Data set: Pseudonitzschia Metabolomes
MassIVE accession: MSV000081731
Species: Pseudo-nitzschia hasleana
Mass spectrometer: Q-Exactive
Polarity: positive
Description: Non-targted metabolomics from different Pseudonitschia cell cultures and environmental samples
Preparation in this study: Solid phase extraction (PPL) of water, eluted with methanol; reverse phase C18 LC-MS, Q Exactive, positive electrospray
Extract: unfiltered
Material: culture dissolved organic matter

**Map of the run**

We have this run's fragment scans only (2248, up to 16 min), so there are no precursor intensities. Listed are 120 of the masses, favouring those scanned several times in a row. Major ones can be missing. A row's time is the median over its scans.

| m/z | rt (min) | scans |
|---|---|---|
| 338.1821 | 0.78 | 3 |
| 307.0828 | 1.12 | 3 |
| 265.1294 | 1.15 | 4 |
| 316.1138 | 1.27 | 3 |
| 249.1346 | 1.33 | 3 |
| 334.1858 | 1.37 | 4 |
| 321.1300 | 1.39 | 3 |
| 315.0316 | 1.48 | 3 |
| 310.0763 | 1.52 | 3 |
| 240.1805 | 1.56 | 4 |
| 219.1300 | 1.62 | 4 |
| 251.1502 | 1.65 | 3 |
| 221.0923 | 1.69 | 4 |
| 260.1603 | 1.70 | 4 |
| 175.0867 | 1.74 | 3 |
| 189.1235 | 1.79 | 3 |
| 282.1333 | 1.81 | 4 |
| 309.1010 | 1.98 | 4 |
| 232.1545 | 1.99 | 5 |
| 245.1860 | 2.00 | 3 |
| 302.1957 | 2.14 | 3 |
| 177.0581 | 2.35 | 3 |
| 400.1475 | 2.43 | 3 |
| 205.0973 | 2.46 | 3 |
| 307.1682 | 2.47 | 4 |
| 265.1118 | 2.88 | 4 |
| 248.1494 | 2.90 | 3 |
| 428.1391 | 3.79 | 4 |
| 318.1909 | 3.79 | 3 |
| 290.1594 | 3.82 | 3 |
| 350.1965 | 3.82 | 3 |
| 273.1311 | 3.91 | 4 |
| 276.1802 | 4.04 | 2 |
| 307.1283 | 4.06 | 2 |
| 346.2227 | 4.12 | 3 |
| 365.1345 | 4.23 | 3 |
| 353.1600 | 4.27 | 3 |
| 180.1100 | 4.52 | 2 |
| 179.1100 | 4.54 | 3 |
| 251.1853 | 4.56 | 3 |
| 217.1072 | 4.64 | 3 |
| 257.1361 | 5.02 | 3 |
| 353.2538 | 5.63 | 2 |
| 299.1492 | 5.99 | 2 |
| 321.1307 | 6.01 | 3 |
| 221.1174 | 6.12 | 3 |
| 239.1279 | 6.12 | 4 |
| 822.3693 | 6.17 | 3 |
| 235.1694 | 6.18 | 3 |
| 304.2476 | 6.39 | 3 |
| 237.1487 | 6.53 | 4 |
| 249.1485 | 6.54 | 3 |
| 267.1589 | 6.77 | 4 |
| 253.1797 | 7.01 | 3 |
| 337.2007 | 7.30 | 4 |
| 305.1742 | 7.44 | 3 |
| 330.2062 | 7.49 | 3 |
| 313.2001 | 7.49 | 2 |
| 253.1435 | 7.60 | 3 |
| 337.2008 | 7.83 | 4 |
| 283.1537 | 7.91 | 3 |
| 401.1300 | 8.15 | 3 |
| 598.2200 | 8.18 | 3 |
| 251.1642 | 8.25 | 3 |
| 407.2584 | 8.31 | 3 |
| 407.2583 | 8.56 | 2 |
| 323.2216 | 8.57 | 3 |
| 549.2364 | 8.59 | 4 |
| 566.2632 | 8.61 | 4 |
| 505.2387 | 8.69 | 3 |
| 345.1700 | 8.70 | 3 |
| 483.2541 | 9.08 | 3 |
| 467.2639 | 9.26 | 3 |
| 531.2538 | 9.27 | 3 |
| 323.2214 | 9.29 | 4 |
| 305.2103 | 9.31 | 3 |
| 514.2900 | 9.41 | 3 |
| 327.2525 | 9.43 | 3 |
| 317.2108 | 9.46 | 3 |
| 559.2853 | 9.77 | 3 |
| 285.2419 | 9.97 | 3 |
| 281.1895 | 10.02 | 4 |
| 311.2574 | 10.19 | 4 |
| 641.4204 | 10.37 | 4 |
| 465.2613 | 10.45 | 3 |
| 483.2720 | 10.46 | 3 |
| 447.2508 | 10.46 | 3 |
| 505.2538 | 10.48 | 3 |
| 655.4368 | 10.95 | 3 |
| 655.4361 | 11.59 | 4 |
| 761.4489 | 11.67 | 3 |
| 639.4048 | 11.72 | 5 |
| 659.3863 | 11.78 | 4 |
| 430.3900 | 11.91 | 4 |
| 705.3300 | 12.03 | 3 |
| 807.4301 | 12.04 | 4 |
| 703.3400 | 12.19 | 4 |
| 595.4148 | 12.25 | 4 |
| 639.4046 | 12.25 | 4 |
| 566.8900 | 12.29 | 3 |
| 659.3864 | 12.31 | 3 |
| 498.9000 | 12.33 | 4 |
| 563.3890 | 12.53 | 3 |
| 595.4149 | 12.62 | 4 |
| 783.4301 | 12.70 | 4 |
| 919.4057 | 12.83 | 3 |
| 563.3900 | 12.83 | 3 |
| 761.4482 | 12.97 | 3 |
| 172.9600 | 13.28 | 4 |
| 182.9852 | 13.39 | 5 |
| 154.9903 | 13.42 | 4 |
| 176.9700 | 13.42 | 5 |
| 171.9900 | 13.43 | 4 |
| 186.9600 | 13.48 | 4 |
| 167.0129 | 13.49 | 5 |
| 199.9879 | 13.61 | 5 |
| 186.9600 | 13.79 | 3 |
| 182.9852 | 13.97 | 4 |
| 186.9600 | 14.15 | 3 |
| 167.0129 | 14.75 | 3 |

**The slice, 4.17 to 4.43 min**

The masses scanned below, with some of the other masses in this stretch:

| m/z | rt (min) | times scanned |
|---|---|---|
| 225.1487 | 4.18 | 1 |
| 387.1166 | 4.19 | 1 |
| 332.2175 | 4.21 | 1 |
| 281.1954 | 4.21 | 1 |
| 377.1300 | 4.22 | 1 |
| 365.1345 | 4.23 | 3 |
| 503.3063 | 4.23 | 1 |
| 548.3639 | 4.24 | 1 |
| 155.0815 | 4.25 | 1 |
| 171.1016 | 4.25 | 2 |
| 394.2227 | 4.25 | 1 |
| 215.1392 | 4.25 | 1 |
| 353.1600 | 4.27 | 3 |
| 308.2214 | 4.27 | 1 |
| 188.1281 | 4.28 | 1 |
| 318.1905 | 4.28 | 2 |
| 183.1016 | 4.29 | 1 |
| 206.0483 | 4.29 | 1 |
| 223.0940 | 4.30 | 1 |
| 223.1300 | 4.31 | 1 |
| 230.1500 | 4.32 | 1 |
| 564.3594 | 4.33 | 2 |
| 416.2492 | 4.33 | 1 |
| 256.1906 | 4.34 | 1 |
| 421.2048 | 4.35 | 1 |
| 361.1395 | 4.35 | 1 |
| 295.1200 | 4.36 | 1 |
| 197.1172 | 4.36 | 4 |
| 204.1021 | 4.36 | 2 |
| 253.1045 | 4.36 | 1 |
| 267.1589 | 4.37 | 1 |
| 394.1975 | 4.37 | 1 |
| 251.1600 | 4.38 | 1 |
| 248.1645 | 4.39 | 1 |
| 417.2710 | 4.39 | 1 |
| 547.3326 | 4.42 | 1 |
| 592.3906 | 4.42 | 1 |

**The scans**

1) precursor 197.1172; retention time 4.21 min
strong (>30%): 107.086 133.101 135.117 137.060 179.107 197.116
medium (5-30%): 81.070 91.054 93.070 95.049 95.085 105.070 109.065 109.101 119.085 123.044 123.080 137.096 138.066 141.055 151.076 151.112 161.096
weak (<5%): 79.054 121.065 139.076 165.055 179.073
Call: Tentatively Loliolide, CC1(C)CC(O)CC2(C)OC(=O)C=C12 (C11H16O3, [M+H]+). Estimated probability 0.54.
Fragment ions:
- 197.116 precursor
- 179.107 C11H15O2+ (loss of H2O)
- 161.096 C11H13O+ (loss of 2 H2O)
- 151.112 C10H15O+ (loss of CH2O2)
- 151.076 C9H11O2+ (loss of C2H6O)
- 141.055 C7H9O3+ (loss of C4H8)
- 137.096 C9H13O+ (loss of C2H4O2)
- 137.060 C8H9O2+ (loss of C3H8O)
- 135.117 C10H15+ (loss of CH2O3)
- 133.101 C10H13+ (loss of CH2O2 + H2O)
- 123.080 C8H11O+ (loss of C3H6O2)
- 123.044 C7H7O2+ (loss of C4H10O)
- 121.065 C8H9O+ (loss of C3H8O2)
- 119.085 C9H11+ (loss of C2H6O3)
- 109.101 C8H13+ (loss of C3H4O3)
- 109.065 C7H9O+ (loss of C4H8O2)
- 107.086 C8H11+ (loss of C3H6O3)
- 105.070 C8H9+ (loss of C3H8O3)
- 95.085 C7H11+ (loss of C4H6O3)
- 95.049 C6H7O+ (loss of C5H10O2)
- 93.070 C7H9+ (loss of C4H8O3)
- 91.054 C7H7+ (loss of C4H10O3)
- 81.070 C6H9+ (loss of C5H8O3)
Ranked candidates for C11H16O3 [M+H]+:
- 0.54 Loliolide, CC1(C)CC(O)CC2(C)OC(=O)C=C12
- 0.46 none of these

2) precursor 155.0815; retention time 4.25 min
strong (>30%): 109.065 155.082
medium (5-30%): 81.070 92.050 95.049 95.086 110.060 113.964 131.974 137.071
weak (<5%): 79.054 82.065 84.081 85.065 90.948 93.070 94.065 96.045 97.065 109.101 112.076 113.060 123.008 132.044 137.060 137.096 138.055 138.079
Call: Likely formula C7H10N2O2 ([M+H]+, ion C7H11N2O2+).

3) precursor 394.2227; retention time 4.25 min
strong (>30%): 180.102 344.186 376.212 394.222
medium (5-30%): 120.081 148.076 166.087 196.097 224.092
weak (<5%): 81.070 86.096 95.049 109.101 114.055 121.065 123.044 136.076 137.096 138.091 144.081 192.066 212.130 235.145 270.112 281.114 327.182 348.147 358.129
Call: Likely formula C21H31NO6 ([M+H]+, ion C21H32NO6+). Estimated probability 0.87.
Fragment ions:
- 394.222 precursor
- 376.212 C21H30NO5+ (loss of H2O)
- 344.186 C20H26NO4+
- 224.092 C11H14NO4+ (loss of C10H18O2)
- 196.097 C10H14NO3+ (loss of C11H18O3)
- 180.102 C10H14NO2+
- 166.087 C9H12NO2+
- 148.076 C9H10NO+
- 144.081 C10H10N+
- 120.081 C8H10N+

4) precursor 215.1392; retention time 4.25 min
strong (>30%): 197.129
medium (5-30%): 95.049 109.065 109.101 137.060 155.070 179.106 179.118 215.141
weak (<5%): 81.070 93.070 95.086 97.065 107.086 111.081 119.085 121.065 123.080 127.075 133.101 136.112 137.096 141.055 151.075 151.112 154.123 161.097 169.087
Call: Composition C10H19N2O3+; not identified further. Possibly formed in the source. Estimated probability 1.00.
Fragment ions:
- 215.141 precursor
- 197.129 C10H17N2O2+ (loss of H2O)
- 179.118 C10H15N2O+ (loss of 2 H2O)
- 155.070 C8H11O3+ (loss of C2H8N2)
- 137.096 C9H13O+ (loss of CH6N2O2)
- 137.060 C8H9O2+
- 109.101 C8H13+ (loss of C2H6N2O3)
- 109.065 C7H9O+ (loss of C3H10N2O2)
- 95.049 C6H7O+ (loss of C4H12N2O2)

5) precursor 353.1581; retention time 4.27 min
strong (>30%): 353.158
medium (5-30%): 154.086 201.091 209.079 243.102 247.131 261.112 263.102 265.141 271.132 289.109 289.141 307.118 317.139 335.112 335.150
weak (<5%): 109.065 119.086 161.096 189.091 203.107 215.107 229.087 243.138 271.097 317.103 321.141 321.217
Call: Best ion formula, uncertain: C18H25O7+. This scan alone may not settle the call.

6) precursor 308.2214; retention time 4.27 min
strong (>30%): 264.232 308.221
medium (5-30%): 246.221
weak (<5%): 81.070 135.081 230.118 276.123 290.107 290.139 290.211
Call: Best ion formula, uncertain: C18H30NO3+. Estimated probability 0.59.
Fragment ions:
- 308.221 precursor
- 264.232 C17H30NO+ (loss of CO2)
- 246.221 C17H28N+ (loss of CH2O3)

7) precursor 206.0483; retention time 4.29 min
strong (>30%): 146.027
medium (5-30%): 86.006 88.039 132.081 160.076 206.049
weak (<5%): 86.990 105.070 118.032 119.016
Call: Likely formula C7H11NO4S ([M+H]+, ion C7H12NO4S+). Estimated probability 0.73. Class: Carboxylic acids and derivatives.
Fragment ions:
- 206.049 precursor
- 146.027 C5H8NO2S+ (loss of C2H4O2)
- 119.016 C4H7O2S+ (loss of C3H5NO2)
- 88.039 C3H6NO2+ (loss of C4H6O2S)
- 86.990 C3H3OS+ (loss of C4H9NO3)
- 86.006 C3H4NS+ (loss of C4H8O4)
Ranked candidates for C7H11NO4S [M+H]+:
- 0.32 dimethyl 1,3-thiazolidine-2,4-dicarboxylate, COC(=O)C1CSC(C(=O)OC)N1
- 0.12 Dacisteine, CC(=O)NC(CSC(C)=O)C(=O)O
- 0.56 none of these

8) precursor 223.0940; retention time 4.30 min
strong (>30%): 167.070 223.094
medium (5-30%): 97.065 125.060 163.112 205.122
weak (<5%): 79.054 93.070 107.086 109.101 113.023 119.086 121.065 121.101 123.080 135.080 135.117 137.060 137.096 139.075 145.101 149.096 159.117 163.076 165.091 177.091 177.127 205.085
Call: Likely formula C10H16O4 ([M+Na]+, ion C10H16NaO4+). Estimated probability 0.76.
Fragment ions:
- 223.094 precursor
- 167.070 C9H11O3+
- 163.076 C10H11O2+
- 149.096 C10H13O+
- 139.075 C8H11O2+ (loss of C2H5NaO2)
- 137.060 C8H9O2+
- 135.080 C9H11O+
- 125.060 C7H9O2+ (loss of C3H7NaO2)
- 123.080 C8H11O+ (loss of C2H5NaO3)
- 121.101 C9H13+ (loss of CH3NaO4)
- 121.065 C8H9O+
- 119.086 C9H11+
- 113.023 C5H5O3+ (loss of C5H11NaO)
- 109.101 C8H13+ (loss of C2H3NaO4)
- 107.086 C8H11+ (loss of C2H5NaO4)
- 97.065 C6H9O+ (loss of C4H7NaO3)
- 93.070 C7H9+ (loss of C3H7NaO4)
- 79.054 C6H7+ (loss of C4H9NaO4)

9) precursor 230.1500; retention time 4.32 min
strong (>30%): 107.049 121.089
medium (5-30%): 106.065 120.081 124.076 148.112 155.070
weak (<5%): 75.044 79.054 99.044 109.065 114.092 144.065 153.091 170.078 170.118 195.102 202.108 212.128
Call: Formula candidates: C10H20N3O3+, score 0.80. The first would be C10H19N3O3 as [M+H]+. Assuming C10H20N3O3+: assigned product ions: 155.070 C8H11O3+, 124.076 C7H10NO+, 120.081 C8H10N+, 107.049 C7H7O+, 106.065 C7H8N+, 75.044 C3H7O2+. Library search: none.

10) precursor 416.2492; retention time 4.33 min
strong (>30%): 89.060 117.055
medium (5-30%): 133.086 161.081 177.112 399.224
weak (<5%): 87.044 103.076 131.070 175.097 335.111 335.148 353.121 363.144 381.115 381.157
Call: Tentatively COC(=O)COCCOCCOCCOCCOCCOCCOCCO or a related isomer (C17H34O10, [M+NH4]+). Estimated probability 0.52. Class: Carboxylic acids and derivatives.
Fragment ions:
- 399.224 C17H35O10+ (loss of NH3)
- 177.112 C8H17O4+
- 161.081 C7H13O4+
- 133.086 C6H13O3+
- 117.055 C5H9O3+
- 89.060 C4H9O2+
- 87.044 C4H7O2+
Ranked candidates for C17H34O10 [M+NH4]+:
- 0.38 COC(=O)COCCOCCOCCOCCOCCOCCOCCO
- 0.62 none of these

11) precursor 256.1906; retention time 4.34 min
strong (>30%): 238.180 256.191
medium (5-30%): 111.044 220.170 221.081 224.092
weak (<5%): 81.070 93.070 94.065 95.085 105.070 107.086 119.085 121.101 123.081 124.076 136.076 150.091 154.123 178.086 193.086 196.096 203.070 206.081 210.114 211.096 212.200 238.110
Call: Composition C14H26NO3+; not identified further. Estimated probability 0.99.
Fragment ions:
- 256.191 precursor
- 238.180 C14H24NO2+ (loss of H2O)
- 220.170 C14H22NO+ (loss of 2 H2O)
- 154.123 C9H16NO+ (loss of C5H10O2)
- 111.044 C6H7O2+ (loss of C8H19NO)
- 107.086 C8H11+ (loss of C6H15NO3)
- 95.085 C7H11+ (loss of C7H15NO3)
- 93.070 C7H9+ (loss of C7H17NO3)
- 81.070 C6H9+ (loss of C8H17NO3)

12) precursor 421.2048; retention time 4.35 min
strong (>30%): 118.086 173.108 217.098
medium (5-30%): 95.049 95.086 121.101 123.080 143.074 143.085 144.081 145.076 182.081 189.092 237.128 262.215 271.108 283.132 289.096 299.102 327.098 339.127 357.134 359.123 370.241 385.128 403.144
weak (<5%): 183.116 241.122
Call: Comes out with scan 10, and the two masses fit one molecule, C17H34O10, as [M+NH4]+ there and [M+Na]+ here. Going by this scan only: Low-mass fragments fit 173.108 C11H13N2+, 145.076 C9H9N2+, 144.081 C10H10N+, 143.085 C11H11+, 123.080 C8H11O+, 121.101 C9H13+, 118.086 C5H12NO2+, 95.086 C7H11+, 95.049 C6H7O+. No confident formula. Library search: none.

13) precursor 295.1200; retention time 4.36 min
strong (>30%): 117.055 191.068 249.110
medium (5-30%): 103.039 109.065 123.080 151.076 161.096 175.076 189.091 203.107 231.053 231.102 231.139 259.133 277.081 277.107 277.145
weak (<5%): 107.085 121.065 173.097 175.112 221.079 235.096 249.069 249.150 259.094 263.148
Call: Low-mass fragments fit 151.076 C9H11O2+, 123.080 C8H11O+, 117.055 C5H9O3+, 109.065 C7H9O+, 103.039 C4H7O3+. No confident formula. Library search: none.

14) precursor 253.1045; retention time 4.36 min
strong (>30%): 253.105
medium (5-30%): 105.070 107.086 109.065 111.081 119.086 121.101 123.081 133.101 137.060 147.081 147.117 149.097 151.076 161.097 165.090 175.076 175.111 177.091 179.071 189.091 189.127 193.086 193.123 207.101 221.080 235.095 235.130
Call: Best ion formula, uncertain: C11H18NaO5+. This scan alone may not settle the call. Estimated probability 0.82.
Fragment ions:
- 253.105 precursor
- 193.086 C11H13O3+
- 179.071 C10H11O3+
- 177.091 C11H13O2+
- 175.076 C11H11O2+
- 165.090 C10H13O2+
- 161.097 C11H13O+
- 151.076 C9H11O2+
- 149.097 C10H13O+
- 147.081 C10H11O+
- 137.060 C8H9O2+
- 133.101 C10H13+
- 123.081 C8H11O+ (loss of C3H7NaO4)
- 121.101 C9H13+ (loss of C2H5NaO5)
- 119.086 C9H11+
- 111.081 C7H11O+ (loss of C4H7NaO4)
- 109.065 C7H9O+ (loss of C4H9NaO4)
- 107.086 C8H11+ (loss of C3H7NaO5)
- 105.070 C8H9+

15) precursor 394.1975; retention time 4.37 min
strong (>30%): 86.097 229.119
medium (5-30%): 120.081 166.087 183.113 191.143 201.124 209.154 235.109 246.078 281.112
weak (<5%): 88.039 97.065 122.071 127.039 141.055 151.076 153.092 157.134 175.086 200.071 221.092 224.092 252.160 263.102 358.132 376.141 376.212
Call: Likely formula C19H27N3O6 ([M+H]+, ion C19H28N3O6+). Estimated probability 0.98.
Fragment ions:
- 263.102 C13H15N2O4+ (loss of C6H13NO2)
- 229.119 C10H17N2O4+ (loss of C9H11NO2)
- 209.154 C13H21O2+ (loss of C6H7N3O4)
- 201.124 C9H17N2O3+ (loss of C10H11NO3)
- 200.071 C12H10NO2+ (loss of C7H18N2O4)
- 191.143 C13H19O+
- 183.113 C9H15N2O2+
- 166.087 C9H12NO2+
- 122.071 C6H8N3+
- 120.081 C8H10N+
- 86.097 C5H12N+

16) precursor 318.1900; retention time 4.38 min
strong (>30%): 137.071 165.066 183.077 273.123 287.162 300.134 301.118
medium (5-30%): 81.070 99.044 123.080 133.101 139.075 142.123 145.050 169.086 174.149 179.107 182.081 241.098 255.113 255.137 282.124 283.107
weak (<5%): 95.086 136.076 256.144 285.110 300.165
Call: Best ion formula, uncertain: C15H28NO6+. This scan alone may not settle the call. Much of the strong signal is not assigned to this ion.

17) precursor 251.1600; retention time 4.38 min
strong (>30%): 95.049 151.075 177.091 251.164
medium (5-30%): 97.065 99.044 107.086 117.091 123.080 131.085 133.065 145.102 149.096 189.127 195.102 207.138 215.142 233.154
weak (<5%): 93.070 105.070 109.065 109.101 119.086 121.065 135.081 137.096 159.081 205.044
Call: Low-mass fragments fit 145.102 C11H13+, 117.091 C6H13O2+, 99.044 C5H7O2+, 97.065 C6H9O+. No confident formula. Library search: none.

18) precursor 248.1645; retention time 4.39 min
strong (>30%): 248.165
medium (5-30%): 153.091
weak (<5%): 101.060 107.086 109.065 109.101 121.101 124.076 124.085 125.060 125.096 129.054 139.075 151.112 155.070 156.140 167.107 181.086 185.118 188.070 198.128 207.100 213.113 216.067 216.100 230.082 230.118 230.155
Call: Composition C15H22NO2+; not identified further. Estimated probability 0.98.
Fragment ions:
- 248.165 precursor
- 230.155 C15H20NO+ (loss of H2O)
- 198.128 C14H16N+
- 167.107 C10H15O2+ (loss of C5H7N)
- 153.091 C9H13O2+ (loss of C6H9N)
- 151.112 C10H15O+ (loss of C5H7NO)
- 139.075 C8H11O2+ (loss of C7H11N)
- 125.096 C8H13O+ (loss of C7H9NO)
- 125.060 C7H9O2+ (loss of C8H13N)
- 124.076 C7H10NO+ (loss of C8H12O)
- 121.101 C9H13+ (loss of C6H9NO2)
- 109.101 C8H13+ (loss of C7H9NO2)
- 109.065 C7H9O+ (loss of C8H13NO)
- 107.086 C8H11+ (loss of C7H11NO2)
- 101.060 C5H9O2+ (loss of C10H13N)

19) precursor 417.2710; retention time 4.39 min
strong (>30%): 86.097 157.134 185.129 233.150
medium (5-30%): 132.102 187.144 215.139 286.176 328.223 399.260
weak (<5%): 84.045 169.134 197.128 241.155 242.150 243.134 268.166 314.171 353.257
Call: Likely formula C19H36N4O6 ([M+H]+, ion C19H37N4O6+). Estimated probability 0.98. Class: Polypeptides.
Fragment ions:
- 399.260 C19H35N4O5+ (loss of H2O)
- 328.223 C16H30N3O4+ (loss of C3H7NO2)
- 286.176 C13H24N3O4+ (loss of C6H13NO2)
- 243.134 C11H19N2O4+ (loss of C8H18N2O2)
- 233.150 C10H21N2O4+ (loss of C9H16N2O2)
- 215.139 C10H19N2O3+
- 187.144 C9H19N2O2+
- 185.129 C9H17N2O2+
- 157.134 C8H17N2O+
- 132.102 C6H14NO2+
- 86.097 C5H12N+

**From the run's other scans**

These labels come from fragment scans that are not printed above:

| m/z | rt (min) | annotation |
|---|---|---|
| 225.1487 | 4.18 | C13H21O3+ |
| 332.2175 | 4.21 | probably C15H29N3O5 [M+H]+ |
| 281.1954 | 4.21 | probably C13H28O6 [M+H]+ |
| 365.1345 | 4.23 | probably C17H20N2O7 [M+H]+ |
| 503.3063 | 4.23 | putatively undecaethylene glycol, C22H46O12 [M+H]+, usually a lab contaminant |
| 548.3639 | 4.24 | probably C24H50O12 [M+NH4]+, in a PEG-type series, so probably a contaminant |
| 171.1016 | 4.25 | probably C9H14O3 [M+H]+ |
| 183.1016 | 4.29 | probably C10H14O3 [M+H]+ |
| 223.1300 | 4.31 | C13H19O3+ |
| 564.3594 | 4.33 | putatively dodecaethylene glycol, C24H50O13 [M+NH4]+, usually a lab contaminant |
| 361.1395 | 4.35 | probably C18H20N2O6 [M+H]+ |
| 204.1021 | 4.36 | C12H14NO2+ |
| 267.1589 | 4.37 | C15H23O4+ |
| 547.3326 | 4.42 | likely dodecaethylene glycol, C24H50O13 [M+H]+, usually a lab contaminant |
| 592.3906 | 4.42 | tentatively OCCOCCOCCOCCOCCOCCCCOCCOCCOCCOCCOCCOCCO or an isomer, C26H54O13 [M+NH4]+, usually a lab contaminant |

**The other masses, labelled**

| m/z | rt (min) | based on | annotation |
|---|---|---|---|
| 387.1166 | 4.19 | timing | probably [M+Na]+ of the molecule that gives 365.1345 (C17H20N2O7) |
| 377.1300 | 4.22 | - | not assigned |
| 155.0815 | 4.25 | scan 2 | probably C7H10N2O2 [M+H]+ |
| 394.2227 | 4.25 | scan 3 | probably C21H31NO6 [M+H]+ |
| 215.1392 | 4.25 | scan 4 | C10H19N2O3+ |
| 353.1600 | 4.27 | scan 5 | tentatively C18H25O7+ |
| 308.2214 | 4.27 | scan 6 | tentatively C18H30NO3+ |
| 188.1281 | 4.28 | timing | probably [M+NH4]+ of the molecule that gives 171.1016 (C9H14O3) |
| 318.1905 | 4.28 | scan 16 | tentatively C15H28NO6+ (the spectrum may be mixed) |
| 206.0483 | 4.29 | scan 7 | probably C7H11NO4S [M+H]+ |
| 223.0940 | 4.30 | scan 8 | probably C10H16O4 [M+Na]+ |
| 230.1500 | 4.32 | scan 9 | not assigned |
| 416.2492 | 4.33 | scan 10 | tentatively COC(=O)COCCOCCOCCOCCOCCOCCOCCO or an isomer, C17H34O10 [M+NH4]+, usually a lab contaminant |
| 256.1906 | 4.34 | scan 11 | C14H26NO3+ |
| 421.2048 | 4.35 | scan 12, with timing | probably [M+Na]+ of the molecule that gives 416.2492 (tentatively COC(=O)COCCOCCOCCOCCOCCOCCOCCO or an isomer), usually a lab contaminant |
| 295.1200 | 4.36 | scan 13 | not assigned |
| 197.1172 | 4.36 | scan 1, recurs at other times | tentatively Loliolide, C11H16O3 [M+H]+ (perhaps background, or a peak's tail) |
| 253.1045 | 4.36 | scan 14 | tentatively C11H18NaO5+ |
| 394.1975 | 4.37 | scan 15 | probably C19H27N3O6 [M+H]+ |
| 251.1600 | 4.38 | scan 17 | not assigned |
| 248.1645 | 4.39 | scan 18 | C15H22NO2+ |
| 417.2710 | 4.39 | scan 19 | probably C19H36N4O6 [M+H]+ |

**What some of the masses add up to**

- At 4.23 min, 2 masses probably come from one molecule, C17H20N2O7: 365.1345 [M+H]+ and 387.1166 [M+Na]+.
- At 4.25 min, 2 masses probably come from one molecule, C9H14O3: 171.1016 [M+H]+ and 188.1281 [M+NH4]+.
- At 4.33 min, 2 masses probably come from one molecule, tentatively COC(=O)COCCOCCOCCOCCOCCOCCOCCO or an isomer (C17H34O10), usually a lab contaminant: 416.2492 [M+NH4]+ and 421.2048 [M+Na]+.